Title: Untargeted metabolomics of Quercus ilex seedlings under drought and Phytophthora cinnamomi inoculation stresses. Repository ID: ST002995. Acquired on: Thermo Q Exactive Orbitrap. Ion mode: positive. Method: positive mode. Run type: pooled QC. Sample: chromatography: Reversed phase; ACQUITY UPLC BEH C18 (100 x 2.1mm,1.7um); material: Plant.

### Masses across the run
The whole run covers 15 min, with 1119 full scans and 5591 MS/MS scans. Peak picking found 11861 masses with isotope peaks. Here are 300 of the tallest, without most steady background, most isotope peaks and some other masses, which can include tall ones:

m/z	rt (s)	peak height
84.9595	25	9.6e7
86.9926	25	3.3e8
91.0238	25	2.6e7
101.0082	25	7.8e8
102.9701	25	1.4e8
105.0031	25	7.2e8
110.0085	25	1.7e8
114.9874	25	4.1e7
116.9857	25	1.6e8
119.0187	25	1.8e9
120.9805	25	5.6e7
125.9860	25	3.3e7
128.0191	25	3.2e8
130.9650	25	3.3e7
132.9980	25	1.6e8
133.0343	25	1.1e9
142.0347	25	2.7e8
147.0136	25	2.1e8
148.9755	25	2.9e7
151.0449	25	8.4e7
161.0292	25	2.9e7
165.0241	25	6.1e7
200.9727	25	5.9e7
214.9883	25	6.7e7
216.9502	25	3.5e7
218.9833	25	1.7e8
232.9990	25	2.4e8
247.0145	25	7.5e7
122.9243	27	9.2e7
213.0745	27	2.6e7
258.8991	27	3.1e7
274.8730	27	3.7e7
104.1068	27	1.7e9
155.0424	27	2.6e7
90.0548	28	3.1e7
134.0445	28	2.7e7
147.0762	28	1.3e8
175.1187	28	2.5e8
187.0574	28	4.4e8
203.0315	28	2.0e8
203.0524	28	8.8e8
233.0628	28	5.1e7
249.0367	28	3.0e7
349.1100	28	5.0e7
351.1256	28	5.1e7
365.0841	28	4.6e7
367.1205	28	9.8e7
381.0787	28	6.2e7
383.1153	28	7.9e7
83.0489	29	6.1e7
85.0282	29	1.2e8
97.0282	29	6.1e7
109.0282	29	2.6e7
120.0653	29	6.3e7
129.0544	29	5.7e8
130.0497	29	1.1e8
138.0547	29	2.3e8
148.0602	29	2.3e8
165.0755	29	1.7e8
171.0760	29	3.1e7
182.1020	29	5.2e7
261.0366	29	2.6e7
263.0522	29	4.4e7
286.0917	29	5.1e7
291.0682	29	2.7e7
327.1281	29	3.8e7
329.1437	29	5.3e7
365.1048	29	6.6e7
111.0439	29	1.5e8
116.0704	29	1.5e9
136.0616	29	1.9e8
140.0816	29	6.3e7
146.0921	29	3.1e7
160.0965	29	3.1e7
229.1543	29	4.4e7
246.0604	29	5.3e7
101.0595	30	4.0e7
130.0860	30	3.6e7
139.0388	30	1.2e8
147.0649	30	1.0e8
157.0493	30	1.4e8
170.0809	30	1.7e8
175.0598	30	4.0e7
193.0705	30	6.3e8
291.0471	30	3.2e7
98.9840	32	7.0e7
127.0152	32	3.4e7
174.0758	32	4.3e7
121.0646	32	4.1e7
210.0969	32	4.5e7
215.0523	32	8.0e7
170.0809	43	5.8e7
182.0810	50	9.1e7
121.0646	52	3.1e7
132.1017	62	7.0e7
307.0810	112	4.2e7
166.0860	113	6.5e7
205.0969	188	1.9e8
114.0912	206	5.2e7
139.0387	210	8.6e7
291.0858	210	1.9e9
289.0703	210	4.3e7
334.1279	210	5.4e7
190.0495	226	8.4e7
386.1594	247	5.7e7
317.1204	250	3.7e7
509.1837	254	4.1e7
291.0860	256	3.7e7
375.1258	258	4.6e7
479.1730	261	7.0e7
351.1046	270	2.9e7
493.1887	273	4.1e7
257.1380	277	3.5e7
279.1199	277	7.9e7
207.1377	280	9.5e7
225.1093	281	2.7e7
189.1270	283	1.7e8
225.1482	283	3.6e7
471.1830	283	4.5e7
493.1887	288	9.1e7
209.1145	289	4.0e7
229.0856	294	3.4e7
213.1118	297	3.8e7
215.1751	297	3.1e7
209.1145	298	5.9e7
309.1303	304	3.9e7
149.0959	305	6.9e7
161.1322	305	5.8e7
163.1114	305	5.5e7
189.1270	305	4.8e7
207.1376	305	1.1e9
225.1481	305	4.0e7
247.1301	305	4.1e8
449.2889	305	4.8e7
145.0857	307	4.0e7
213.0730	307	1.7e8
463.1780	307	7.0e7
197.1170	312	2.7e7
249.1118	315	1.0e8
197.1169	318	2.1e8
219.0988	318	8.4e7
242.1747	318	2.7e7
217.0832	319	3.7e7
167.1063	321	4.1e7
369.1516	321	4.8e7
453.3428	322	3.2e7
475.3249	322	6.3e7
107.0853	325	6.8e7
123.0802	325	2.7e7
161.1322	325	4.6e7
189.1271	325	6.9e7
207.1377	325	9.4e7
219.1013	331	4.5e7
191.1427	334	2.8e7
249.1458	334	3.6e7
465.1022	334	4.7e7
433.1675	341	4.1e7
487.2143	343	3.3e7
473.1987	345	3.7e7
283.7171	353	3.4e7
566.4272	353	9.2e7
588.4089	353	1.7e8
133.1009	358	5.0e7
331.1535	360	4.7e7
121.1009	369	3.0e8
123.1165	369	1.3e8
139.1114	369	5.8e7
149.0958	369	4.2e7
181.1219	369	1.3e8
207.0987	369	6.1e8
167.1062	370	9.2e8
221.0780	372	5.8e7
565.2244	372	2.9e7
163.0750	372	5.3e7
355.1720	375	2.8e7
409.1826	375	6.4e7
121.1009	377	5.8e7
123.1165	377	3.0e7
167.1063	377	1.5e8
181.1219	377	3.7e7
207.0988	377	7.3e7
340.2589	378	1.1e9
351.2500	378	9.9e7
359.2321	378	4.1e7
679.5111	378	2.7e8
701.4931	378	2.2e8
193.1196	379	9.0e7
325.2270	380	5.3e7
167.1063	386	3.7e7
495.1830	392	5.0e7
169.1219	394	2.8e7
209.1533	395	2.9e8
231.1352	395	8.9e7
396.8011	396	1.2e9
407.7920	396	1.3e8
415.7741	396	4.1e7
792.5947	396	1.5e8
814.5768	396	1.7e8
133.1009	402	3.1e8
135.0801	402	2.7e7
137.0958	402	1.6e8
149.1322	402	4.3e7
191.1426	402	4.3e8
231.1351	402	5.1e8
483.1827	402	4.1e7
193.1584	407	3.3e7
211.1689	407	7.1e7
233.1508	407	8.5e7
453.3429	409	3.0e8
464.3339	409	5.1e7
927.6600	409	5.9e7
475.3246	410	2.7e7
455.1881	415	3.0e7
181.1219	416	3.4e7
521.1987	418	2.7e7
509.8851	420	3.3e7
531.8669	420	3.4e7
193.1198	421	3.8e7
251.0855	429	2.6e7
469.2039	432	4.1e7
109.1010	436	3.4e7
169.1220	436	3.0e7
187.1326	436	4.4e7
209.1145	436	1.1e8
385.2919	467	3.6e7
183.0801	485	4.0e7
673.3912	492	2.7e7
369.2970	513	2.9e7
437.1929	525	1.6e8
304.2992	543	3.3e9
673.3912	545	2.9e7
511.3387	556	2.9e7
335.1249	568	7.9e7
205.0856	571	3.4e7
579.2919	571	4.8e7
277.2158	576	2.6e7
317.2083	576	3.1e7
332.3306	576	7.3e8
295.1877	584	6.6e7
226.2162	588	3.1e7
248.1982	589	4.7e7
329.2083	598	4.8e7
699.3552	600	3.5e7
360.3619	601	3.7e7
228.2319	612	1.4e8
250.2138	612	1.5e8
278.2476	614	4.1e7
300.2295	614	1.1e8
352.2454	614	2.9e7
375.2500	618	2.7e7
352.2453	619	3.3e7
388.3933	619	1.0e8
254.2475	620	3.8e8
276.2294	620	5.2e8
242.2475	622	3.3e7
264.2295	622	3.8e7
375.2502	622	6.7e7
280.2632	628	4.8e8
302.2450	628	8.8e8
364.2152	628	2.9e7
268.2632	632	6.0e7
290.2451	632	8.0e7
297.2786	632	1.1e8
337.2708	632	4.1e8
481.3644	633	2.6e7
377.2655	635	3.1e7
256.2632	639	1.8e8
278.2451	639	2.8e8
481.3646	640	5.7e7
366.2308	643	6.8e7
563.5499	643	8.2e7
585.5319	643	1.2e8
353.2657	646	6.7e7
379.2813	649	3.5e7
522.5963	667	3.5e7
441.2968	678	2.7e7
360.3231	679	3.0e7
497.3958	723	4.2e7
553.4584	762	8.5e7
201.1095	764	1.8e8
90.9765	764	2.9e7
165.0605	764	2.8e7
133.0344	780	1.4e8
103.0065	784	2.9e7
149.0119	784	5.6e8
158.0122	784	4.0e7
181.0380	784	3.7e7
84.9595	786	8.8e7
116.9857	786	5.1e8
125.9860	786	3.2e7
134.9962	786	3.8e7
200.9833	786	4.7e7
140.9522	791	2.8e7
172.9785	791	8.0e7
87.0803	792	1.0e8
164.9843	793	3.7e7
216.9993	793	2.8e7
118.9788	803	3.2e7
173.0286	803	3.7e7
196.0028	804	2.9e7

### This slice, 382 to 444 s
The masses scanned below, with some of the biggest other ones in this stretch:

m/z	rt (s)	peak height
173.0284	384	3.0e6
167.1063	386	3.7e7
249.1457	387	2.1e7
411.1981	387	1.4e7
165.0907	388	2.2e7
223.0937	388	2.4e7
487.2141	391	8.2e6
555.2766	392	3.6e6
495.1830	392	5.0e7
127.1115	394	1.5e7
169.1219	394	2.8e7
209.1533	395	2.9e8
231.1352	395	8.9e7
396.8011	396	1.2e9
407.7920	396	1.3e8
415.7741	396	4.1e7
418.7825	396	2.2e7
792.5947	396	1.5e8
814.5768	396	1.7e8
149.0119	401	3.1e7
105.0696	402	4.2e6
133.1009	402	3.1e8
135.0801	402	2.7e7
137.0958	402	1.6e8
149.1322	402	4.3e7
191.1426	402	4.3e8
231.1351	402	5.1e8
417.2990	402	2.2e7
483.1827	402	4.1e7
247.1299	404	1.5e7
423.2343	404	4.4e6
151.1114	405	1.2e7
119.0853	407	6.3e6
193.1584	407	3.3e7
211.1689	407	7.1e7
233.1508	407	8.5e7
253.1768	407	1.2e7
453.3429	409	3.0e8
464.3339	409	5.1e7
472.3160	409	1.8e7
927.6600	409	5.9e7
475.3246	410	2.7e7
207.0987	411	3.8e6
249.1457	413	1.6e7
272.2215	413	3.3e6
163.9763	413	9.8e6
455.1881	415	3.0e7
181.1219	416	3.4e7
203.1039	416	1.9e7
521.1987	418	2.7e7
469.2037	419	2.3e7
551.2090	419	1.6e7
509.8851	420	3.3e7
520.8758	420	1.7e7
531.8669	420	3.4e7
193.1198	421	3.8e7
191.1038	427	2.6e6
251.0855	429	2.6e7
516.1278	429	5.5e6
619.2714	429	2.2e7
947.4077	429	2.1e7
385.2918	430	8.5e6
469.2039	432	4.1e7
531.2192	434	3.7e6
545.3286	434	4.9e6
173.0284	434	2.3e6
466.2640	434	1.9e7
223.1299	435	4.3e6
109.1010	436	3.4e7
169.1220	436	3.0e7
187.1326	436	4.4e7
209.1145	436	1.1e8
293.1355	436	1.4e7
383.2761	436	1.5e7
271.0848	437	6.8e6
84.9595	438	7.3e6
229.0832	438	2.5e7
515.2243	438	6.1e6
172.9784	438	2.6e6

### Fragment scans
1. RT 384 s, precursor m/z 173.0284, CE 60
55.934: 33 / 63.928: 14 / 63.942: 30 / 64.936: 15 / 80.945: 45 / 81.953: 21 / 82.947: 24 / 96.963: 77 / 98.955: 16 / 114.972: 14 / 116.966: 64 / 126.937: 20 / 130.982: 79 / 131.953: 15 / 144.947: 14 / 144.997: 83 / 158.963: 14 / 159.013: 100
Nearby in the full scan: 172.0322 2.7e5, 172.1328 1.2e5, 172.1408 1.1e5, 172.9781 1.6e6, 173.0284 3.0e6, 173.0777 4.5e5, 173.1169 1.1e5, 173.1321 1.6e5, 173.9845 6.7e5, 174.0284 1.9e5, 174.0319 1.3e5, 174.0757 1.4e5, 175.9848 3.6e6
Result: Reads as inorganic or metal-containing ion.

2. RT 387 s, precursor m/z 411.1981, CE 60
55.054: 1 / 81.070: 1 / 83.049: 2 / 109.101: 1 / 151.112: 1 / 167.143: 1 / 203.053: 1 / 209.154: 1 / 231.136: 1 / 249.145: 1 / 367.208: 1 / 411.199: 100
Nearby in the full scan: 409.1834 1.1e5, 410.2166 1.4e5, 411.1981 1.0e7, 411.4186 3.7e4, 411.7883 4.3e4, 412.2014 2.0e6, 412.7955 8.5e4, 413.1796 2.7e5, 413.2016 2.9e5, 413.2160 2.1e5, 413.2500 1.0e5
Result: Losses from the precursor: CO2 to 367.208, C6H10O5 to 249.145, C6H12O6 to 231.136. Formula candidates: C19H32NaO8+, score 0.68. Top candidate: [M+Na]+ of C19H32O8. If C19H32NaO8+: peaks explained: 367.208 C18H32NaO6+, 249.145 C13H22NaO3+, 231.136 C13H20NaO2+, 209.154 C13H21O2+, 203.053 C6H12NaO6+, 167.143 C11H19O+, 151.112 C10H15O+, 109.101 C8H13+, 83.049 C5H7O+, 81.070 C6H9+, 55.054 C4H7+.

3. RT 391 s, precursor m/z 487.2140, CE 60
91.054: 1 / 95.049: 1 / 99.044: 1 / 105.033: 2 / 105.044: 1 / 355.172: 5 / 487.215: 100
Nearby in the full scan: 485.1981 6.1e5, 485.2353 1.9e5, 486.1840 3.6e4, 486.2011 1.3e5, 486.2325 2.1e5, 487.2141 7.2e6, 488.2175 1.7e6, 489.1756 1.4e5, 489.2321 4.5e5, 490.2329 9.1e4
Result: Ion C21H36NaO11+, likely [M+Na]+ of C21H36O11; structure open.
Assigned peaks: 91.054 C7H7+ | 95.049 C6H7O+ | 99.044 C5H7O2+ | 105.033 C7H5O+ | 355.172 C16H28NaO7+ (loss of C5H8O4) | 487.215 precursor

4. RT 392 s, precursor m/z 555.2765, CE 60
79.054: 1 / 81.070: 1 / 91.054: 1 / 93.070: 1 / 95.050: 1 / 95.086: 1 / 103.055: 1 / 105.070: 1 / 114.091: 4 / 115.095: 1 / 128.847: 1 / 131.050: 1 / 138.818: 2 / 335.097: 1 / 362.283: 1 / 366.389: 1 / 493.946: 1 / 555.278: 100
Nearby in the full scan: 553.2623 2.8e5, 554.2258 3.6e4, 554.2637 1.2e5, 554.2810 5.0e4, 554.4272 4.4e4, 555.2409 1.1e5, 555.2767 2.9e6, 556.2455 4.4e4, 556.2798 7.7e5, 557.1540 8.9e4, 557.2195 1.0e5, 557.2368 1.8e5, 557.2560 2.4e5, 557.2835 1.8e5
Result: The ion is C26H44NaO11+. A better scan would help confirm this.

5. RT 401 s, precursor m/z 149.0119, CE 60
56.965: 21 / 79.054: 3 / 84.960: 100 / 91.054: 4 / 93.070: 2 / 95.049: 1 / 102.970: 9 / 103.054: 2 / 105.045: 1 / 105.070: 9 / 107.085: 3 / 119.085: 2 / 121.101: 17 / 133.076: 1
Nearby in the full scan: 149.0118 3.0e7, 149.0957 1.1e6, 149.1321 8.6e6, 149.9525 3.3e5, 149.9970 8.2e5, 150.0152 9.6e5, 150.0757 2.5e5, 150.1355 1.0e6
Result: Reads as calcium adduct ion (CaC3H9O4+).

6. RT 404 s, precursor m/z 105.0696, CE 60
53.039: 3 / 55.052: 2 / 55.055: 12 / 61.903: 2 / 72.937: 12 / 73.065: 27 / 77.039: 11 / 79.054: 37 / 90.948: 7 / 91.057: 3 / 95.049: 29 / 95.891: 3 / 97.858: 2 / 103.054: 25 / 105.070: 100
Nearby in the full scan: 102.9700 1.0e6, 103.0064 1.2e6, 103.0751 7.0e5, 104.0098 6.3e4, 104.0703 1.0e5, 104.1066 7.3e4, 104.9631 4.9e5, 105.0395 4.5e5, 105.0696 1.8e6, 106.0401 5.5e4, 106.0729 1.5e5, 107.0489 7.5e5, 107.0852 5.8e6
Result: The ion is C8H9+.

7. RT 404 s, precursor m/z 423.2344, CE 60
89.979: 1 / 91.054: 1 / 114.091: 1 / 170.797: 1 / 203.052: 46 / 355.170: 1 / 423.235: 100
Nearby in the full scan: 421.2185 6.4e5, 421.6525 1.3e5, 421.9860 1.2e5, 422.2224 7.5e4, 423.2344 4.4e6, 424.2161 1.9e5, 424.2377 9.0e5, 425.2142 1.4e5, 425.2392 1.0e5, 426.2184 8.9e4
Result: Ion C21H36NaO7+, likely [M+Na]+ of C21H36O7; structure open. A better scan would help confirm this.
Assigned peaks: 203.052 C6H12NaO6+ | 423.235 precursor

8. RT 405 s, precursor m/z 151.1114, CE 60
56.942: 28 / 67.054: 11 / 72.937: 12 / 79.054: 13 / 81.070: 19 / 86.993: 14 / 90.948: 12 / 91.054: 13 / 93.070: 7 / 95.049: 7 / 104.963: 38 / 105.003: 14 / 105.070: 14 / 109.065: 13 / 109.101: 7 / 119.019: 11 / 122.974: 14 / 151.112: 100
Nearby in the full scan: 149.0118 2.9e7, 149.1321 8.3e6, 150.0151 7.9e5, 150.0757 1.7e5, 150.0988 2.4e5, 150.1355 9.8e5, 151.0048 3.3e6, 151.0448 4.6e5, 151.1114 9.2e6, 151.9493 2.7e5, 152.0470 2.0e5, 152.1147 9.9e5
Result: The ion is C10H15O+.

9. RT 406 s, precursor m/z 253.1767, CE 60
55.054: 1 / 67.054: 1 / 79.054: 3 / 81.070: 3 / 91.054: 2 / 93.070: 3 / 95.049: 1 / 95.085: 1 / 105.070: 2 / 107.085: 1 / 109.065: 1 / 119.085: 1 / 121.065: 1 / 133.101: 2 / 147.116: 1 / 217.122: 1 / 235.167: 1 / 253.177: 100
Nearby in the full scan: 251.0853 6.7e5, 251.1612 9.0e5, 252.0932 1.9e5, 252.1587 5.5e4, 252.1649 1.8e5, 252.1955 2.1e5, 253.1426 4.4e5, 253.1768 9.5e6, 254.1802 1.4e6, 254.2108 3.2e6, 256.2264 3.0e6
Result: Losses from the precursor: H2O to 235.167. Low-mass fragments fit 55.054 C4H7+.

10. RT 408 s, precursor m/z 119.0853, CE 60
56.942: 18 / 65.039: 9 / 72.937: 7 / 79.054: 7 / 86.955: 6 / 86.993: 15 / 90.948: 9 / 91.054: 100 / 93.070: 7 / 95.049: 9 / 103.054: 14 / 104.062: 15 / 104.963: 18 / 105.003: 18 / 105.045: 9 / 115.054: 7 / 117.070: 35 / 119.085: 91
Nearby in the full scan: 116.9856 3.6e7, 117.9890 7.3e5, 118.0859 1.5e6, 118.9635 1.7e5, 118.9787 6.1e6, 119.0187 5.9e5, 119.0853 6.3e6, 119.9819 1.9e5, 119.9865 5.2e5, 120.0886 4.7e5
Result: Tentative composition C9H11+. The spectrum may be mixed.
Assigned peaks: 65.039 C5H5+ (loss of C4H6) | 79.054 C6H7+ (loss of C3H4) | 91.054 C7H7+ (loss of C2H4) | 93.070 C7H9+ (loss of C2H2) | 103.054 C8H7+ (loss of CH4) | 104.062 C8H8+• | 119.085 precursor

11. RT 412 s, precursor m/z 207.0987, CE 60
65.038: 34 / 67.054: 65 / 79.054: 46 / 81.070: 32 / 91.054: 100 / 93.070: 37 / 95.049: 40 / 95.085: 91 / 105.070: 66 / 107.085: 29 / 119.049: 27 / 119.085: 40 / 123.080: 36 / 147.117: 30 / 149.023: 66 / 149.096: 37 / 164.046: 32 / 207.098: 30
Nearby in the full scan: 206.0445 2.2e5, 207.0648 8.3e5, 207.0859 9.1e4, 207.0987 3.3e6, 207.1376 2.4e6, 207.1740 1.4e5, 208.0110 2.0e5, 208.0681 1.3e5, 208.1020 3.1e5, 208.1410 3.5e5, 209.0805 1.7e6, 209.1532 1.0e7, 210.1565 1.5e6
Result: Low-mass fragments fit 123.080 C8H11O+, 107.085 C8H11+, 95.085 C7H11+, 95.049 C6H7O+, 93.070 C7H9+, 81.070 C6H9+, 79.054 C6H7+, 67.054 C5H7+, 65.038 C5H5+. Formula candidates: C10H16NaO3+, score 0.18. The spectrum may be mixed.

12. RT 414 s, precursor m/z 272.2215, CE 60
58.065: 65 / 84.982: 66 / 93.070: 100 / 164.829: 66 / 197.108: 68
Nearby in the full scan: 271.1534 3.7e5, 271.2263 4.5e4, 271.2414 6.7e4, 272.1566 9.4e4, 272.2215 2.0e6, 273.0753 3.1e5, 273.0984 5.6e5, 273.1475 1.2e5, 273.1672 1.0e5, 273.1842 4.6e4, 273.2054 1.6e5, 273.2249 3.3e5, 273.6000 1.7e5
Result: Tentative composition C15H30NO3+. Much of the strong signal is not assigned to this ion.

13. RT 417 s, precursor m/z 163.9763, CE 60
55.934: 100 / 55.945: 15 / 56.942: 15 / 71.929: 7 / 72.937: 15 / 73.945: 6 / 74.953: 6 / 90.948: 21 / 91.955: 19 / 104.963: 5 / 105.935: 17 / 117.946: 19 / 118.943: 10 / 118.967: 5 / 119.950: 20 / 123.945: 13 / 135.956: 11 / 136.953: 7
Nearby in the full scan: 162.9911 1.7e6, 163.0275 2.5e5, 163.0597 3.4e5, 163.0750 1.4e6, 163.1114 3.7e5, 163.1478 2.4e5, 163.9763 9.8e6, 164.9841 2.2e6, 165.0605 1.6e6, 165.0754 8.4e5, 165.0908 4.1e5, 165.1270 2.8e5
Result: Reads as inorganic or metal-containing ion.

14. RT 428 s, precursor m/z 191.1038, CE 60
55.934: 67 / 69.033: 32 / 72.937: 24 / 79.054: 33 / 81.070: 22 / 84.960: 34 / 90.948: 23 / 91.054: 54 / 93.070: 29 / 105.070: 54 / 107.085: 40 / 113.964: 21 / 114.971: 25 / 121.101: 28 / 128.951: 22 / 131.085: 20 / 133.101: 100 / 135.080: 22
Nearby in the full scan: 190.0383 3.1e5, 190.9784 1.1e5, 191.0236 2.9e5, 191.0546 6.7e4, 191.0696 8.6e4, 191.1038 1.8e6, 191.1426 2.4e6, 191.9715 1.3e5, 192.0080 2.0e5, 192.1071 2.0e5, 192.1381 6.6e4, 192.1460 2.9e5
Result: Tentative composition C10H16NaO2+. This ion alone may not settle the call. The spectrum may be mixed.
Assigned peaks: 69.033 C4H5O+ (loss of C6H11NaO) | 79.054 C6H7+ (loss of C4H9NaO2) | 81.070 C6H9+ (loss of C4H7NaO2) | 91.054 C7H7+ | 93.070 C7H9+ (loss of C3H7NaO2) | 105.070 C8H9+ | 107.085 C8H11+ (loss of C2H5NaO2) | 121.101 C9H13+ (loss of CH3NaO2) | 131.085 C10H11+ | 133.101 C10H13+ | 135.080 C9H11O+

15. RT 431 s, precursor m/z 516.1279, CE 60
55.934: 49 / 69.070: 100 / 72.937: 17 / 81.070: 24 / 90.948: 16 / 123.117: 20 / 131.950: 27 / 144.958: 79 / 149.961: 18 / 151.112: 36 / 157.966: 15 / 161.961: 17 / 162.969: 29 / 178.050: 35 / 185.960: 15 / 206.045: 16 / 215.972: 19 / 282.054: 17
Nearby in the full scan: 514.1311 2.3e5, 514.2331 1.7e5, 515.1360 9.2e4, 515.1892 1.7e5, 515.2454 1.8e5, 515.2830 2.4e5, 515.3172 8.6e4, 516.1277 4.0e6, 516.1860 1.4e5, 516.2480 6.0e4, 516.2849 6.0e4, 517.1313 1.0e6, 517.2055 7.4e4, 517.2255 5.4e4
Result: Reads as iron adduct ion (FeC18H35NO10Cl+).

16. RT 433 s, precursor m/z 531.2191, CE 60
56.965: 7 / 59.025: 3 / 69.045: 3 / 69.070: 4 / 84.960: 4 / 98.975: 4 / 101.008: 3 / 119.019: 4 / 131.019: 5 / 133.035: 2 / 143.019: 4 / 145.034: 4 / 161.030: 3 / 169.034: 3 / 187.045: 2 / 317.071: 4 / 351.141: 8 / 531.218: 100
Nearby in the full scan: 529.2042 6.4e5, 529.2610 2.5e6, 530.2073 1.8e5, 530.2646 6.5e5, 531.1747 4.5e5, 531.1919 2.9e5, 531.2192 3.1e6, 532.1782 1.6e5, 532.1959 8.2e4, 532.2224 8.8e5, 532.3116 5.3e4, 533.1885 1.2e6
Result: Low-mass fragments fit 69.070 C5H9+, 69.045 C3H5N2+.

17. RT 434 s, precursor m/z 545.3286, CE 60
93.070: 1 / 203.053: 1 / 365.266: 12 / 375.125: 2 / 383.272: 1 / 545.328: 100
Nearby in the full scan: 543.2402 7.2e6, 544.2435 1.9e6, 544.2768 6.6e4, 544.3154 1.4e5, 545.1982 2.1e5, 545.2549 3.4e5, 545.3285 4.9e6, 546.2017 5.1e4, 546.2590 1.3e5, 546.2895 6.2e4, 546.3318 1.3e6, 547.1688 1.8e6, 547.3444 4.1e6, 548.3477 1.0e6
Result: Ion C26H50NaO10+, likely [M+Na]+ of C26H50O10; structure open.
Assigned peaks: 93.070 C7H9+ | 203.053 C6H12NaO6+ | 365.266 C20H38NaO4+ (loss of C6H12O6) | 375.125 C14H24NaO10+ (loss of C12H26) | 545.328 precursor

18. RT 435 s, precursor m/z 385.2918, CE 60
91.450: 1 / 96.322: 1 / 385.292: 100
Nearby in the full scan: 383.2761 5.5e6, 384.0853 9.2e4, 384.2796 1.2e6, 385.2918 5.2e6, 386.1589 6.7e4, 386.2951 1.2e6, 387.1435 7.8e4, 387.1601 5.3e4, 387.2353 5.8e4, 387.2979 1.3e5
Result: The ion is C20H42NaO5+. This ion alone may not settle the call.

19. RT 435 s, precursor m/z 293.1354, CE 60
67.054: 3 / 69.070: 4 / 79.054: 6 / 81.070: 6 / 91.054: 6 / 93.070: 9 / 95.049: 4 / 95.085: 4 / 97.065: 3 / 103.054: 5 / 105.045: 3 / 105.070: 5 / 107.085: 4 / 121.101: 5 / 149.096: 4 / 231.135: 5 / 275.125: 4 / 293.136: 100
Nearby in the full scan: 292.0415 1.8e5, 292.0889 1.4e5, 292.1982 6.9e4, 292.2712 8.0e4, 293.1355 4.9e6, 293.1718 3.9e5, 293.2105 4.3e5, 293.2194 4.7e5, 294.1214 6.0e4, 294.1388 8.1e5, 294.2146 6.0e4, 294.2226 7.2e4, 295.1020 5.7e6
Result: Losses from the precursor: H2O to 275.125. Low-mass fragments fit 149.096 C10H13O+, 121.101 C9H13+, 107.085 C8H11+, 105.070 C8H9+, 105.045 C6H5N2+, 103.054 C8H7+, 97.065 C6H9O+, 95.085 C7H11+, 95.049 C6H7O+, 93.070 C7H9+, 91.054 C7H7+, 81.070 C6H9+, 79.054 C6H7+, 69.070 C5H9+, 67.054 C5H7+. Often a marker: 91.054 (benzyl or tropylium); isomers are possible. Formula candidates: C14H22NaO5+, score 0.16.

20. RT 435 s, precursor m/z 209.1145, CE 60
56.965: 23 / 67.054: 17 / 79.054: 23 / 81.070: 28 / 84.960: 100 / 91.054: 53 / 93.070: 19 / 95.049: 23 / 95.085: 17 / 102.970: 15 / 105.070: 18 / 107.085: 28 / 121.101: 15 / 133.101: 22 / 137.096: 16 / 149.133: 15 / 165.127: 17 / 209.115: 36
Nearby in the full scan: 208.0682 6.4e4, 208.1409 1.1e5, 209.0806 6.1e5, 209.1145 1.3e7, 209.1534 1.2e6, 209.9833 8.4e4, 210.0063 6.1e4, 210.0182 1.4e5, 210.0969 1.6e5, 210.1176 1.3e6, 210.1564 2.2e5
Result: Ion C10H18NaO3+, likely [M+Na]+ of C10H18O3; structure open.
Structure candidates for C10H18O3 [M+Na]+, most likely first: Epomediol, CC1(C)OC2(C)C(O)CC1CC2O 0.25 | not listed 0.75
Assigned peaks: 67.054 C5H7+ (loss of C5H11NaO3) | 79.054 C6H7+ | 81.070 C6H9+ (loss of C4H9NaO3) | 91.054 C7H7+ | 93.070 C7H9+ | 95.049 C6H7O+ | 95.085 C7H11+ (loss of C3H7NaO3) | 105.070 C8H9+ | 107.085 C8H11+ | 121.101 C9H13+ | 133.101 C10H13+ | 137.096 C9H13O+ | 209.115 precursor

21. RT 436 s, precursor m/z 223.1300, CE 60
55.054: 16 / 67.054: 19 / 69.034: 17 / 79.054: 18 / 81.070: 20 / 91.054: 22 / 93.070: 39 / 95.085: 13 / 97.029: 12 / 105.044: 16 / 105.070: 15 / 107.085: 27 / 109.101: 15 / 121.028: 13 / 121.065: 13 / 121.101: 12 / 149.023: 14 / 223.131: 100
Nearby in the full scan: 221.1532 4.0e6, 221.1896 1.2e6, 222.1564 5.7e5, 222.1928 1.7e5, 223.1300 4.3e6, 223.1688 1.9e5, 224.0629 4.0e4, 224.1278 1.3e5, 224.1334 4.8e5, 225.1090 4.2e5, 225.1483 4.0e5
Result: Tentative composition C11H20NaO3+. The call may need more than this one scan.
Assigned peaks: 55.054 C4H7+ (loss of C7H13NaO3) | 67.054 C5H7+ (loss of C6H13NaO3) | 69.034 C4H5O+ (loss of C7H15NaO2) | 79.054 C6H7+ | 81.070 C6H9+ (loss of C5H11NaO3) | 91.054 C7H7+ | 93.070 C7H9+ | 95.085 C7H11+ (loss of C4H9NaO3) | 97.029 C5H5O2+ | 105.070 C8H9+ | 107.085 C8H11+ | 109.101 C8H13+ (loss of C3H7NaO3) | 121.065 C8H9O+ | 121.101 C9H13+ | 223.131 precursor

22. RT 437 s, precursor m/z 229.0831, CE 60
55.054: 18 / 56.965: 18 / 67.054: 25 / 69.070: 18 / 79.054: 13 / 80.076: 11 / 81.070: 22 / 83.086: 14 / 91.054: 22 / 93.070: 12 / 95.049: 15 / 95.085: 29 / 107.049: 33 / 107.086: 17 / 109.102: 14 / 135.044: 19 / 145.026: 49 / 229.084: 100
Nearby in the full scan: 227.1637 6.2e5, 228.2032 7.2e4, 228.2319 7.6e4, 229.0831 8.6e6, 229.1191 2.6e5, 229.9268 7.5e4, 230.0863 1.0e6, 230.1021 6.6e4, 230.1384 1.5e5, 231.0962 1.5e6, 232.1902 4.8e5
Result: Ion C12H14NaO3+, likely [M+Na]+ of C12H14O3; structure open. This ion alone may not settle the call.
Assigned peaks: 55.054 C4H7+ (loss of C8H7NaO3) | 67.054 C5H7+ (loss of C7H7NaO3) | 69.070 C5H9+ (loss of C7H5NaO3) | 79.054 C6H7+ (loss of C6H7NaO3) | 81.070 C6H9+ (loss of C6H5NaO3) | 83.086 C6H11+ (loss of C6H3NaO3) | 91.054 C7H7+ (loss of C5H7NaO3) | 93.070 C7H9+ (loss of C5H5NaO3) | 95.049 C6H7O+ (loss of C6H7NaO2) | 95.085 C7H11+ (loss of C5H3NaO3) | 107.049 C7H7O+ (loss of C5H7NaO2) | 107.086 C8H11+ (loss of C4H3NaO3) | 109.102 C8H13+ (loss of C4HNaO3) | 135.044 C8H7O2+ (loss of C4H7NaO) | 145.026 C7H6NaO2+ (loss of C5H8O) | 229.084 precursor

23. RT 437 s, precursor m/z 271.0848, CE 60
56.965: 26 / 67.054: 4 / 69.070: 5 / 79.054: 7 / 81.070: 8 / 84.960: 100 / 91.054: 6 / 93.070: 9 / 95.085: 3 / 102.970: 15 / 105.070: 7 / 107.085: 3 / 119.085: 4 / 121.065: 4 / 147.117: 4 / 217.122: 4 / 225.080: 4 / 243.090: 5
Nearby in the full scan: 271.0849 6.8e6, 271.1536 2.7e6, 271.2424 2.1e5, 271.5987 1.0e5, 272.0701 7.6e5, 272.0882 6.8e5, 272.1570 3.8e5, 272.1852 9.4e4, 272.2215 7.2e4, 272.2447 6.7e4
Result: Low-mass fragments fit 105.070 C8H9+, 93.070 C7H9+, 91.054 C7H7+, 81.070 C6H9+, 79.054 C6H7+.

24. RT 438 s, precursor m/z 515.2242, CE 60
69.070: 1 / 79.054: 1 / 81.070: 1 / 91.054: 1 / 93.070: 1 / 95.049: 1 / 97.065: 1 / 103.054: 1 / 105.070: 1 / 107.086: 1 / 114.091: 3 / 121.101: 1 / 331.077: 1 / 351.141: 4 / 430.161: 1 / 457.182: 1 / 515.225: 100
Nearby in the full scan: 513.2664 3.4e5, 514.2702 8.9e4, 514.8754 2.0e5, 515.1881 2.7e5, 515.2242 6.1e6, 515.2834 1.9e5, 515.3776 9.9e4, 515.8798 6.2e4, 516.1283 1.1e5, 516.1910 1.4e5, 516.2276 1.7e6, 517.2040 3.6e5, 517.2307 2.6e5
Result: Ion C26H36NaO9+, likely [M+Na]+ of C26H36O9; structure open. This ion alone may not settle the call.
Assigned peaks: 69.070 C5H9+ | 79.054 C6H7+ | 81.070 C6H9+ | 91.054 C7H7+ | 93.070 C7H9+ | 95.049 C6H7O+ | 97.065 C6H9O+ | 103.054 C8H7+ | 105.070 C8H9+ | 107.086 C8H11+ | 121.101 C9H13+ | 351.141 C16H24NaO7+ (loss of C10H12O2) | 457.182 C23H30NaO8+ (loss of C3H6O) | 515.225 precursor

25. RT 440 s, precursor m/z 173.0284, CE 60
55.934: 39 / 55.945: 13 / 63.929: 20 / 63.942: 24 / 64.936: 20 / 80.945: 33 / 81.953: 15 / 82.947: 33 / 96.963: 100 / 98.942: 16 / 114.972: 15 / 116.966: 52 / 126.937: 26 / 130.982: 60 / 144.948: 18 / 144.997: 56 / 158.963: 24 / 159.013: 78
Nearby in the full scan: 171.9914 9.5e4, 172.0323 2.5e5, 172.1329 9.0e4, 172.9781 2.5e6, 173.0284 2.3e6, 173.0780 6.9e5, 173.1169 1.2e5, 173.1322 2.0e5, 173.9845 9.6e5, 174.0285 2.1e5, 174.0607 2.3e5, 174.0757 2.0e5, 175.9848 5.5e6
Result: Reads as inorganic or metal-containing ion. The spectrum may be mixed.

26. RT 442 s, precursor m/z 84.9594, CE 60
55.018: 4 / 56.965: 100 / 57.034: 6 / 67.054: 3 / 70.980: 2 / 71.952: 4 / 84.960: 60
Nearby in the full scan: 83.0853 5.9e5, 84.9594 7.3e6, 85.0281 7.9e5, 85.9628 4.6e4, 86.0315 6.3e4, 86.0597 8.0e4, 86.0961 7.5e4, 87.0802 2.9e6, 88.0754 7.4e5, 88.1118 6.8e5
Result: Reads as inorganic or metal-containing ion.

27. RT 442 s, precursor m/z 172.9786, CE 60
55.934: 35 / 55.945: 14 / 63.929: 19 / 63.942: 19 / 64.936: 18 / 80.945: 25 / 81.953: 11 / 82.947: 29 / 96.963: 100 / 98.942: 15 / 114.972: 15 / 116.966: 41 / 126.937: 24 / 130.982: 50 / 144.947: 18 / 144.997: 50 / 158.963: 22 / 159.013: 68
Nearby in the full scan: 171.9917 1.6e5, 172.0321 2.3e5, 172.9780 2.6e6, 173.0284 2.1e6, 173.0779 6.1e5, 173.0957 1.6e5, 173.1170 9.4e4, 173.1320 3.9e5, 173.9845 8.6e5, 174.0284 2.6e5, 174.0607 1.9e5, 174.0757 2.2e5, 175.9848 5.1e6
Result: Reads as inorganic or metal-containing ion. The spectrum may be mixed.

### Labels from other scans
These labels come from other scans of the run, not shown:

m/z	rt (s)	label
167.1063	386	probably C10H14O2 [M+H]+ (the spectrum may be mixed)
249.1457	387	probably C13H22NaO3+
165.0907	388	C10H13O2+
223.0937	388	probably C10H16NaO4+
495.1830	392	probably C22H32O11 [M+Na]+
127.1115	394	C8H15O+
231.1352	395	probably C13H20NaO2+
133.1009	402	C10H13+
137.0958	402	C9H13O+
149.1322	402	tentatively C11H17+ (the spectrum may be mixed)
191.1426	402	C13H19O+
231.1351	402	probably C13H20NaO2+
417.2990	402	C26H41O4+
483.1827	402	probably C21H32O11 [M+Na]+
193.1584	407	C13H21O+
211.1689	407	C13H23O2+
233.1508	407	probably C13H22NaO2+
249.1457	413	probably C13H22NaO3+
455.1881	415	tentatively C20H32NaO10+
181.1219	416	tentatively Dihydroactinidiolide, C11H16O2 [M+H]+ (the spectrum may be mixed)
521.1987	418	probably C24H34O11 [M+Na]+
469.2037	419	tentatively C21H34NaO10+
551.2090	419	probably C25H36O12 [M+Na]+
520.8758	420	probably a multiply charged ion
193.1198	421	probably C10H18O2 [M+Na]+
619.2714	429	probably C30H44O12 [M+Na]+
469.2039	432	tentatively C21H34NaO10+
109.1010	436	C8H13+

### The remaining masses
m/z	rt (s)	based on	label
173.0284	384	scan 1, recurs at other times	probably an inorganic or metal-containing ion (perhaps background, or a peak's tail)
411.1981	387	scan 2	unknown
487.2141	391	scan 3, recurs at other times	probably C21H36O11 [M+Na]+ (perhaps background, or a peak's tail)
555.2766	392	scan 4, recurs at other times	probably C26H44NaO11+ (perhaps background, or a peak's tail)
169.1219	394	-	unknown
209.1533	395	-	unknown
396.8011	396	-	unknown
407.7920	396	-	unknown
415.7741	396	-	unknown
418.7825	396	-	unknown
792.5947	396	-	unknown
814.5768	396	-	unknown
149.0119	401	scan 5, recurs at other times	probably a calcium adduct ion (perhaps background, or a peak's tail)
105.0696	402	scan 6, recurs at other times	probably C8H9+ (perhaps background, or a peak's tail)
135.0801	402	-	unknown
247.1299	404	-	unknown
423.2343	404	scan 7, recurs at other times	probably C21H36O7 [M+Na]+ (perhaps background, or a peak's tail)
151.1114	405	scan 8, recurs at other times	probably C10H15O+ (perhaps background, or a peak's tail)
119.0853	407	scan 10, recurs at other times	tentatively C9H11+ (the spectrum may be mixed) (perhaps background, or a peak's tail)
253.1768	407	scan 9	unknown
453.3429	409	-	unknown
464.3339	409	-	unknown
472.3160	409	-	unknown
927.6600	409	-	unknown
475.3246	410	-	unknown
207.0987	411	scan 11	unknown
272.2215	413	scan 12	tentatively C15H30NO3+ (the spectrum may be mixed)
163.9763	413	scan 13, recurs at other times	probably an inorganic or metal-containing ion (perhaps background, or a peak's tail)
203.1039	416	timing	probably [M+Na]+ of the molecule that gives 181.1219 (tentatively Dihydroactinidiolide)
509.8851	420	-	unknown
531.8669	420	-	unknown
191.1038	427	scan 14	tentatively C10H16NaO2+ (the spectrum may be mixed)
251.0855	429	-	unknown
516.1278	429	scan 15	probably an iron adduct ion
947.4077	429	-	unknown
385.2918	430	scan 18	probably C20H42NaO5+
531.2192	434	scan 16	unknown
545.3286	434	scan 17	probably C26H50O10 [M+Na]+
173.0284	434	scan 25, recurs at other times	probably an inorganic or metal-containing ion (perhaps background, or a peak's tail)
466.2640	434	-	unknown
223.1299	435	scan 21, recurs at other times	tentatively C11H20NaO3+ (perhaps background, or a peak's tail)
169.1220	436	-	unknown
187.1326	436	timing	probably [M+H]+ of the molecule that gives 209.1145 (C10H18O3)
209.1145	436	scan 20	probably C10H18O3 [M+Na]+
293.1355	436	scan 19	unknown
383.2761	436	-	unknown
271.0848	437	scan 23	unknown
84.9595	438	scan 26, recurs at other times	probably an inorganic or metal-containing ion (perhaps background, or a peak's tail)
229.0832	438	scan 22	probably C12H14O3 [M+Na]+
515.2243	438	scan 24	probably C26H36O9 [M+Na]+
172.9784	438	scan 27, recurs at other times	probably an inorganic or metal-containing ion (perhaps background, or a peak's tail)

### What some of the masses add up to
- At 416 s, 2 masses probably come from one molecule, tentatively Dihydroactinidiolide (C11H16O2): 181.1219 [M+H]+ and 203.1039 [M+Na]+.
- At 436 s, 2 masses probably come from one molecule, C10H18O3: 209.1145 [M+Na]+ and 187.1326 [M+H]+.